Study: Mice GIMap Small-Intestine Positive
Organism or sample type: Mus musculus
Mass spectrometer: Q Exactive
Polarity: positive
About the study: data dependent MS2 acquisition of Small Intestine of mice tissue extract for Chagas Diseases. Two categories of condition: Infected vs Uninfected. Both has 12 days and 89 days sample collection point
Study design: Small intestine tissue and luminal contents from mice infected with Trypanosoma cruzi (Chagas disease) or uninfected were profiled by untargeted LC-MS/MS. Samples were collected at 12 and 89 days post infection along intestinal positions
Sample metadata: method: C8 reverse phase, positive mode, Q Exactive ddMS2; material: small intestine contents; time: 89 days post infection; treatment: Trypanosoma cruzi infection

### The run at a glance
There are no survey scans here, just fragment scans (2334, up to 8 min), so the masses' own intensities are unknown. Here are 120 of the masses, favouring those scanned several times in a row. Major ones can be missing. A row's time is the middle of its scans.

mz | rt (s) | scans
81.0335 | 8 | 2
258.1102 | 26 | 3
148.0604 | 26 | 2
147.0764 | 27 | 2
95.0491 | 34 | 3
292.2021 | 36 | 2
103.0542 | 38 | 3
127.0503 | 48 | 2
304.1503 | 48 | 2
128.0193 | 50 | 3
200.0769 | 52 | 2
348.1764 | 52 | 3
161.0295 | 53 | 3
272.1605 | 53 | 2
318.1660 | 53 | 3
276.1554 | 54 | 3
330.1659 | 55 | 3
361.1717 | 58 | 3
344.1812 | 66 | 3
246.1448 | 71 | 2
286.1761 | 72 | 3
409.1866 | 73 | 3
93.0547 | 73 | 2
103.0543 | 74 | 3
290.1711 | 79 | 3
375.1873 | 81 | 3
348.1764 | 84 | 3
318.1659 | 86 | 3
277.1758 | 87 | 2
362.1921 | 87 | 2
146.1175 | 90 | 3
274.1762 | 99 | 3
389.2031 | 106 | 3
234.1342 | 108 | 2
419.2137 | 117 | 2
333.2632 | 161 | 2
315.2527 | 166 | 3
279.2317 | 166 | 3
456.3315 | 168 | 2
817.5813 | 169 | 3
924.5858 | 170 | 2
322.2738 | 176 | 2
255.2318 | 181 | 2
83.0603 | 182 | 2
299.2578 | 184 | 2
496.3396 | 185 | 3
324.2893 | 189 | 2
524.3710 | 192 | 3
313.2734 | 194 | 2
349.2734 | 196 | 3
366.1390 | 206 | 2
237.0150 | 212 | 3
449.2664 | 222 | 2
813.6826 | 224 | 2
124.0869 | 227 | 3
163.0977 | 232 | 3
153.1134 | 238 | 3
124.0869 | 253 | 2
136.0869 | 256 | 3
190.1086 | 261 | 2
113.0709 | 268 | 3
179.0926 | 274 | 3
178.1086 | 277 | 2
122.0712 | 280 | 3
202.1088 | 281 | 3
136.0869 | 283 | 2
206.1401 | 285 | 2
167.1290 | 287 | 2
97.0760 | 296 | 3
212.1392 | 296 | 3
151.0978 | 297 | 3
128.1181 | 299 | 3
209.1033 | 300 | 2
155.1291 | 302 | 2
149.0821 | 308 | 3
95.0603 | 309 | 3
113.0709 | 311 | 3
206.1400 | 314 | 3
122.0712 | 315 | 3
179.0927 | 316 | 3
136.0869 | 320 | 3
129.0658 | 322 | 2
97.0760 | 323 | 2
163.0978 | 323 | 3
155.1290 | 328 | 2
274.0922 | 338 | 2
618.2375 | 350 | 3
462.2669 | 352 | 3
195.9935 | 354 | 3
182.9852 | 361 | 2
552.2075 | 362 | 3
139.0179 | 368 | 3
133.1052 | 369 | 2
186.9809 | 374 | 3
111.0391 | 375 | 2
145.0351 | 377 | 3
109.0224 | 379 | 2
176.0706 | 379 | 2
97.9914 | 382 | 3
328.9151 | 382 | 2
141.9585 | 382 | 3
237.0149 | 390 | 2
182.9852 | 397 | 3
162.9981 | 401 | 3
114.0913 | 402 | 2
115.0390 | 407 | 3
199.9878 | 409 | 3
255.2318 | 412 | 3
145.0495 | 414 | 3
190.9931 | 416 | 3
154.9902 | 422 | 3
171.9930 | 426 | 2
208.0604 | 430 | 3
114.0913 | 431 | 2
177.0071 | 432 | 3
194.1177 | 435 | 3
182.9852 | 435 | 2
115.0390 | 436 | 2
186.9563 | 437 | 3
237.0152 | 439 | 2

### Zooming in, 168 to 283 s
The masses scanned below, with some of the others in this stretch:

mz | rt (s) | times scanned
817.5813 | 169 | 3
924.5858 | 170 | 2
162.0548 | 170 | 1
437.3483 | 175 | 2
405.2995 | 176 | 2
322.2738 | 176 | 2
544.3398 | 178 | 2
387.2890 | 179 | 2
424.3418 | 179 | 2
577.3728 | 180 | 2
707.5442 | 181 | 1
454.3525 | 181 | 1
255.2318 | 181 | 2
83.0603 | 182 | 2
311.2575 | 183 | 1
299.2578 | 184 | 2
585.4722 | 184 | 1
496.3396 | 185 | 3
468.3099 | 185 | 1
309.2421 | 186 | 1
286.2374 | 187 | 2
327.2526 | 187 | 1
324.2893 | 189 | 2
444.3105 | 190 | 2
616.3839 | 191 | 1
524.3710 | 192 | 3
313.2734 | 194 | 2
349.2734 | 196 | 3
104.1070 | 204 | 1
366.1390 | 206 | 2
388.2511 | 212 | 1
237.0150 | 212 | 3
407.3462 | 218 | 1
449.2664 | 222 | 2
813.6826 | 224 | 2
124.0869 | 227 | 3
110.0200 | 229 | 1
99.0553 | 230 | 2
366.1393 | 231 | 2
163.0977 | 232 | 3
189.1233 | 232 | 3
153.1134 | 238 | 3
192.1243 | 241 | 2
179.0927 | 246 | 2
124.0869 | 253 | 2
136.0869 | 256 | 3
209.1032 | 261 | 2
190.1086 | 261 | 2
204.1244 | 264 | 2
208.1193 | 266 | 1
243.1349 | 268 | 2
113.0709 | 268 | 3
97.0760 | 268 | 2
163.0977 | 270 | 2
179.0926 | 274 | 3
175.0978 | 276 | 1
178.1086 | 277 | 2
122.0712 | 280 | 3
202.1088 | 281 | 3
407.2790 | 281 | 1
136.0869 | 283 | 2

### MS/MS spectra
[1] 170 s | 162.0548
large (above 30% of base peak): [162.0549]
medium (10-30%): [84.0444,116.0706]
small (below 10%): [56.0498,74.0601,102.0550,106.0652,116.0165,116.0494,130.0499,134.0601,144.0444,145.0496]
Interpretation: Likely formula C9H7NO2 ([M+H]+, ion C9H8NO2+).

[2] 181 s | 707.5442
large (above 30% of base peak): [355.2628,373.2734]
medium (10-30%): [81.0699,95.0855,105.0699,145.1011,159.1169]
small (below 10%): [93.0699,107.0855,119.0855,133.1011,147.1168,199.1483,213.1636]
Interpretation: Formula candidates: C42H75O8+ 0.57. Top candidate: [M+H]+ of C42H74O8. If C42H75O8+: fragments: 373.2734 C24H37O3+, 355.2628 C24H35O2+, 213.1636 C16H21+, 199.1483 C15H19+, 159.1169 C12H15+, 147.1168 C11H15+, 145.1011 C11H13+, 133.1011 C10H13+, 119.0855 C9H11+, 107.0855 C8H11+, 105.0699 C8H9+, 95.0855 C7H11+, 93.0699 C7H9+, 81.0699 C6H9+.

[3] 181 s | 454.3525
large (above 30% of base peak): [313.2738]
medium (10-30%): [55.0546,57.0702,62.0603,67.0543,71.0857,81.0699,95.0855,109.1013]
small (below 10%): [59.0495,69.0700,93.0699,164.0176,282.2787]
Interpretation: Tentative composition C26H48NO5+.
Peaks: 313.2738 C19H37O3+; 282.2787 C18H36NO+; 109.1013 C8H13+; 95.0855 C7H11+; 93.0699 C7H9+; 81.0699 C6H9+; 71.0857 C5H11+; 69.0700 C5H9+; 67.0543 C5H7+; 62.0603 C2H8NO+; 59.0495 C3H7O+; 57.0702 C4H9+; 55.0546 C4H7+

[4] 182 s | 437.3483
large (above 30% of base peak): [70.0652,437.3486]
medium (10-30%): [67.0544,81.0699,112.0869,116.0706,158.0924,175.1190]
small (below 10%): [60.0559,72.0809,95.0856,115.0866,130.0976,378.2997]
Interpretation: Likely formula C24H44N4O3 ([M+H]+, ion C24H45N4O3+).
Peaks: 437.3486 C24H45N4O3+ precursor; 378.2997 C23H40NO3+; 175.1190 C6H15N4O2+; 158.0924 C6H12N3O2+; 130.0976 C5H12N3O+; 116.0706 C5H10NO2+; 115.0866 C5H11N2O+; 112.0869 C5H10N3+; 95.0856 C7H11+; 81.0699 C6H9+; 72.0809 C4H10N+; 70.0652 C4H8N+; 67.0544 C5H7+

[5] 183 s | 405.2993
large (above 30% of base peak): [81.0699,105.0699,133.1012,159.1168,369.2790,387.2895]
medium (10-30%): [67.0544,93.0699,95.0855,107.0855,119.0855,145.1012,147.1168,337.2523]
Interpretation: Level 3: C25H40O4 | [M+H]+ | COC(=O)CCC(C)C1CCC2C3CC(=O)C4CC(O)CCC4(C)C3CCC12C or isomer.
Peaks: 387.2895 C25H39O3+; 369.2790 C25H37O2+; 337.2523 C24H33O+; 159.1168 C12H15+; 147.1168 C11H15+; 145.1012 C11H13+; 133.1012 C10H13+; 119.0855 C9H11+; 107.0855 C8H11+; 105.0699 C8H9+; 95.0855 C7H11+; 93.0699 C7H9+; 81.0699 C6H9+

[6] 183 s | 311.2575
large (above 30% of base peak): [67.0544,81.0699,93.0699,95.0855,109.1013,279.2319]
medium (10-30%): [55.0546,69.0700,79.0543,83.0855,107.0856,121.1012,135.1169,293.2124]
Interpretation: The ion is C19H35O3+.
Peaks: 279.2319 C18H31O2+; 135.1169 C10H15+; 121.1012 C9H13+; 109.1013 C8H13+; 107.0856 C8H11+; 95.0855 C7H11+; 93.0699 C7H9+; 83.0855 C6H11+; 81.0699 C6H9+; 79.0543 C6H7+; 69.0700 C5H9+; 67.0544 C5H7+; 55.0546 C4H7+

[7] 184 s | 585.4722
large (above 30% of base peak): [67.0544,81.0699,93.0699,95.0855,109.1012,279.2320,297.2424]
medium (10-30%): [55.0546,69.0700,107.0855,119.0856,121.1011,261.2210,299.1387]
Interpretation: C34H65O7+ fits the precursor's mass; [M+H]+ of C34H64O7. Structure not assigned.
Peaks: 297.2424 C18H33O3+; 279.2320 C18H31O2+; 261.2210 C18H29O+; 121.1011 C9H13+; 119.0856 C9H11+; 109.1012 C8H13+; 107.0855 C8H11+; 95.0855 C7H11+; 93.0699 C7H9+; 81.0699 C6H9+; 69.0700 C5H9+; 67.0544 C5H7+; 55.0546 C4H7+

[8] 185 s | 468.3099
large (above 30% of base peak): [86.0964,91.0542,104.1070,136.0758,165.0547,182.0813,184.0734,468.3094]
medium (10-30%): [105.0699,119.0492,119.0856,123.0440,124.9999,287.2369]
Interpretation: Level 4: C29H41NO4 | [M+H]+.
Peaks: 468.3094 C29H42NO4+ precursor; 287.2369 C20H31O+; 182.0813 C9H12NO3+; 165.0547 C9H9O3+; 136.0758 C8H10NO+; 123.0440 C7H7O2+; 119.0856 C9H11+; 119.0492 C8H7O+; 105.0699 C8H9+; 104.1070 C5H14NO+; 91.0542 C7H7+; 86.0964 C5H12N+

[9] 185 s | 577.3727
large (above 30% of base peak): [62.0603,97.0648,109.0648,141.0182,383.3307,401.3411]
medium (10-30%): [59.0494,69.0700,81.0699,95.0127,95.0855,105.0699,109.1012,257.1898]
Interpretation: Likely formula C33H52O8 ([M+H]+, ion C33H53O8+).
Peaks: 401.3411 C27H45O2+; 383.3307 C27H43O+; 257.1898 C18H25O+; 141.0182 C6H5O4+; 109.1012 C8H13+; 109.0648 C7H9O+; 105.0699 C8H9+; 97.0648 C6H9O+; 95.0855 C7H11+; 95.0127 C5H3O2+; 81.0699 C6H9+; 69.0700 C5H9+; 59.0494 C3H7O+

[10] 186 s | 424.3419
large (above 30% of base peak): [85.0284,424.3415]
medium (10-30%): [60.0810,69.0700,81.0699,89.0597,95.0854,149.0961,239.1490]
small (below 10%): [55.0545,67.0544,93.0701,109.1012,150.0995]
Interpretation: The ion is C25H46NO4+. A better scan would help confirm this.
Peaks: 424.3415 C25H46NO4+ precursor; 149.0961 C10H13O+; 109.1012 C8H13+; 95.0854 C7H11+; 93.0701 C7H9+; 85.0284 C4H5O2+; 81.0699 C6H9+; 69.0700 C5H9+; 67.0544 C5H7+; 60.0810 C3H10N+; 55.0545 C4H7+

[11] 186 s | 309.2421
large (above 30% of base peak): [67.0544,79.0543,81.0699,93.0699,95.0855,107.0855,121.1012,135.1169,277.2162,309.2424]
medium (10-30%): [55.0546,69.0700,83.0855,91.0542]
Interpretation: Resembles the [M+H]+ spectrum of FA 18:3;O (m/z 295.2268); the precursor differs by +CH2. Formula C19H32O3, [M+H]+. Likely change: one more CH2 (methylated form or homolog). The link is tentative.
Peaks: 309.2424 C19H33O3+ precursor; 277.2162 C18H29O2+; 135.1169 C10H15+; 121.1012 C9H13+; 107.0855 C8H11+; 95.0855 C7H11+; 93.0699 C7H9+; 91.0542 C7H7+; 83.0855 C6H11+; 81.0699 C6H9+; 79.0543 C6H7+; 69.0700 C5H9+; 67.0544 C5H7+; 55.0546 C4H7+

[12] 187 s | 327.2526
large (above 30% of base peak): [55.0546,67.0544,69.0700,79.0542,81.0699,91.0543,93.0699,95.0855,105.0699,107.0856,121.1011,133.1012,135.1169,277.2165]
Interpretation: Likely formula C19H34O4 ([M+H]+, ion C19H35O4+).
Peaks: 277.2165 C18H29O2+; 135.1169 C10H15+; 133.1012 C10H13+; 121.1011 C9H13+; 107.0856 C8H11+; 105.0699 C8H9+; 95.0855 C7H11+; 93.0699 C7H9+; 91.0543 C7H7+; 81.0699 C6H9+; 79.0542 C6H7+; 69.0700 C5H9+; 67.0544 C5H7+; 55.0546 C4H7+

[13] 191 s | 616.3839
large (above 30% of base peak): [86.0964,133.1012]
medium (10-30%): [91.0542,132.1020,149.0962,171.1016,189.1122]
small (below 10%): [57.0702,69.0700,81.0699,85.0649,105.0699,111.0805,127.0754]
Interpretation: Formula candidates: C35H54NO8+ 0.82. If C35H54NO8+: assigned ions: 189.1122 C9H17O4+, 171.1016 C9H15O3+, 149.0962 C10H13O+, 133.1012 C10H13+, 132.1020 C6H14NO2+, 127.0754 C7H11O2+, 111.0805 C7H11O+, 105.0699 C8H9+, 91.0542 C7H7+, 86.0964 C5H12N+, 85.0649 C5H9O+, 81.0699 C6H9+, 69.0700 C5H9+, 57.0702 C4H9+.

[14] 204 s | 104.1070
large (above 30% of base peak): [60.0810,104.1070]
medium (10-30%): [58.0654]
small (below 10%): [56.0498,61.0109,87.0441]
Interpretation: [M]+ of C5H14NO; a weak lead is Choline, C[N+](C)(C)CCO or something close to it.
Peaks: 104.1070 C5H14NO+ precursor; 60.0810 C3H10N+; 58.0654 C3H8N+; 56.0498 C3H6N+
Structure candidates for C5H14NO [M]+, most likely first: Choline, C[N+](C)(C)CCO 0.47; something else 0.53

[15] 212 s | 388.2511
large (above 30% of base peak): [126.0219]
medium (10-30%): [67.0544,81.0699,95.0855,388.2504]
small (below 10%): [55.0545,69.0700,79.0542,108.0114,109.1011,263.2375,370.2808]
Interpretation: Probably FA 18:2 amide of taurine, C20H37NO4S, as [M+H]+.
Peaks: 388.2504 C20H38NO4S+ precursor; 263.2375 C18H31O+; 126.0219 C2H8NO3S+; 109.1011 C8H13+; 108.0114 C2H6NO2S+; 95.0855 C7H11+; 81.0699 C6H9+; 79.0542 C6H7+; 69.0700 C5H9+; 67.0544 C5H7+; 55.0545 C4H7+

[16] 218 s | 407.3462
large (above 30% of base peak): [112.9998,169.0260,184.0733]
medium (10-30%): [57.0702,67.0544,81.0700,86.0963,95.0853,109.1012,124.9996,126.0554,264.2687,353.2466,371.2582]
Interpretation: Low-mass fragments fit 126.0554 C6H8NO2+, 109.1012 C8H13+, 95.0853 C7H11+, 86.0963 C5H12N+, 81.0700 C6H9+, 67.0544 C5H7+, 57.0702 C4H9+.

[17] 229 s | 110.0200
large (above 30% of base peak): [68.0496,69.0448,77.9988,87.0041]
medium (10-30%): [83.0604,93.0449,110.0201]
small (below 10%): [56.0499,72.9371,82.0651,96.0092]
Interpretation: No annotation.

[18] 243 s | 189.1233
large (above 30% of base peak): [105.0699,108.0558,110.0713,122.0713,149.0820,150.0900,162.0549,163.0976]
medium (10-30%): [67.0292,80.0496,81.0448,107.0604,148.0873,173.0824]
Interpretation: Tentative composition C8H17N2O3+.

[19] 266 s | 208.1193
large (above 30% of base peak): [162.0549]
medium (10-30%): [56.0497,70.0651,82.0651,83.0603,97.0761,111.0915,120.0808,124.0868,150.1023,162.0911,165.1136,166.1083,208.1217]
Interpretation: Tentative composition C9H14N5O+. This ion alone may not settle the call.
Peaks: 208.1217 C9H14N5O+ precursor; 166.1083 C7H12N5+; 165.1136 C8H13N4+; 150.1023 C8H12N3+; 124.0868 C6H10N3+; 111.0915 C6H11N2+; 97.0761 C5H9N2+; 83.0603 C4H7N2+; 82.0651 C5H8N+; 70.0651 C4H8N+; 56.0497 C3H6N+

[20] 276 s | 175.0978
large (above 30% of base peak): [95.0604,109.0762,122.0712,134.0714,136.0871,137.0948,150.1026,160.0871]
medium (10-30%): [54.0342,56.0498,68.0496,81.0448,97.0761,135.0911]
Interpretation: The ion is C9H11N4+. A better scan would help confirm this.
Peaks: 136.0871 C7H10N3+; 135.0911 C8H11N2+; 134.0714 C7H8N3+; 122.0712 C6H8N3+; 109.0762 C6H9N2+; 97.0761 C5H9N2+; 95.0604 C5H7N2+; 81.0448 C4H5N2+; 68.0496 C4H6N+; 56.0498 C3H6N+; 54.0342 C3H4N+

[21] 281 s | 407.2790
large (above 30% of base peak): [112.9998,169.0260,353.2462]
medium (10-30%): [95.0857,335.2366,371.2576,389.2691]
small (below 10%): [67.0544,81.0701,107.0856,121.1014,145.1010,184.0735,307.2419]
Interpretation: The ion is C24H39O5+. Much of the strong signal is not assigned to this ion.

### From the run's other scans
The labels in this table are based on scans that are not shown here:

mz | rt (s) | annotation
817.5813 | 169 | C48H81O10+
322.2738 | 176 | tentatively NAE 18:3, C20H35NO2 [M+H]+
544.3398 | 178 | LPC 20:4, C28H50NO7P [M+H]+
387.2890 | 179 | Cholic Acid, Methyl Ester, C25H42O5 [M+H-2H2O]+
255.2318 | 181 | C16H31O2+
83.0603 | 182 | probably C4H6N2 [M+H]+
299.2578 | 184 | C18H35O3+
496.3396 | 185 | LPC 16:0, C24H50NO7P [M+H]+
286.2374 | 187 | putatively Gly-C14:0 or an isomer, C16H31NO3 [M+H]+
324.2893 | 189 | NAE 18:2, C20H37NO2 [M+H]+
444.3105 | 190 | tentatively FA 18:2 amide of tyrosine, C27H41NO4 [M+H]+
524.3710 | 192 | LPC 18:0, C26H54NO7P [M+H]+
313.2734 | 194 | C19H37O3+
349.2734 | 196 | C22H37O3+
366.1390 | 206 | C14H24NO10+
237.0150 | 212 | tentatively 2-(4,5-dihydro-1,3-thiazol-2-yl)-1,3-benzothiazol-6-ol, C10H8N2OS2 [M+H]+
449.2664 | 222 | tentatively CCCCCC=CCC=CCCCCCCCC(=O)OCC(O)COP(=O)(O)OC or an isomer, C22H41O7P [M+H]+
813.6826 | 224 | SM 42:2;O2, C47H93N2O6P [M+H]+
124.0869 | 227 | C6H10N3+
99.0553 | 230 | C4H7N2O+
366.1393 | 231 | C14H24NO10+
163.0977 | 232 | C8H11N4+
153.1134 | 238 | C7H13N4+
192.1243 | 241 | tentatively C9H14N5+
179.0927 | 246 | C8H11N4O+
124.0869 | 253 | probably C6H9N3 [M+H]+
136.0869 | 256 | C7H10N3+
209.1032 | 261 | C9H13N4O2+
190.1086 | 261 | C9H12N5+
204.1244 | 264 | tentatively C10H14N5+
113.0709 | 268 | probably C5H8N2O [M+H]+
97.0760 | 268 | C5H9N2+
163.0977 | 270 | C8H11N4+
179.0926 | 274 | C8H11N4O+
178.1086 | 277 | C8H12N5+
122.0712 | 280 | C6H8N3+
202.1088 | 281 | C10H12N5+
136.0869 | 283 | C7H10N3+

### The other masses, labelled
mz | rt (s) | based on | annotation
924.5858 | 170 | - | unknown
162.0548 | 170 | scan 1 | probably C9H7NO2 [M+H]+
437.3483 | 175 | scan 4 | probably C24H44N4O3 [M+H]+
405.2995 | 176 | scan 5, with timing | tentatively COC(=O)CCC(C)C1CCC2C3CC(=O)C4CC(O)CCC4(C)C3CCC12C or an isomer, C25H40O4 [M+H]+, though it may just be [M+H-H2O]+ of the molecule that gives 387.2890 (Cholic Acid, Methyl Ester)
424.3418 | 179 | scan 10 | probably C25H46NO4+
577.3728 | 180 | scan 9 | probably C33H52O8 [M+H]+
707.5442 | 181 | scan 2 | unknown
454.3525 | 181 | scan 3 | tentatively C26H48NO5+
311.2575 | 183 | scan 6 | C19H35O3+
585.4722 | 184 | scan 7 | probably C34H64O7 [M+H]+
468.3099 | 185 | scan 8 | probably C29H41NO4 [M+H]+
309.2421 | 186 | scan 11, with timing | probably [M+H-H2O]+ of the molecule that gives 327.2526 (C19H34O4)
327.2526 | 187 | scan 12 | probably C19H34O4 [M+H]+
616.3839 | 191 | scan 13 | unknown
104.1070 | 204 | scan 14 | tentatively Choline or an isomer, C5H14NO [M]+
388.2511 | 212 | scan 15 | likely FA 18:2 amide of taurine, C20H37NO4S [M+H]+
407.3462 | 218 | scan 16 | unknown
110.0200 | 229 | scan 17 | unknown
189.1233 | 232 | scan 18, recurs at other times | tentatively C8H17N2O3+ (perhaps background, or a peak's tail)
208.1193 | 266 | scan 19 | tentatively C9H14N5O+
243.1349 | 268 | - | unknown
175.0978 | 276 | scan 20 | probably C9H11N4+
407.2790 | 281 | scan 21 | probably C24H39O5+ (the spectrum may be mixed)

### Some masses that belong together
- At 187 s, 2 masses probably come from one molecule, C19H34O4: 327.2526 [M+H]+ and 309.2421 [M+H-H2O]+.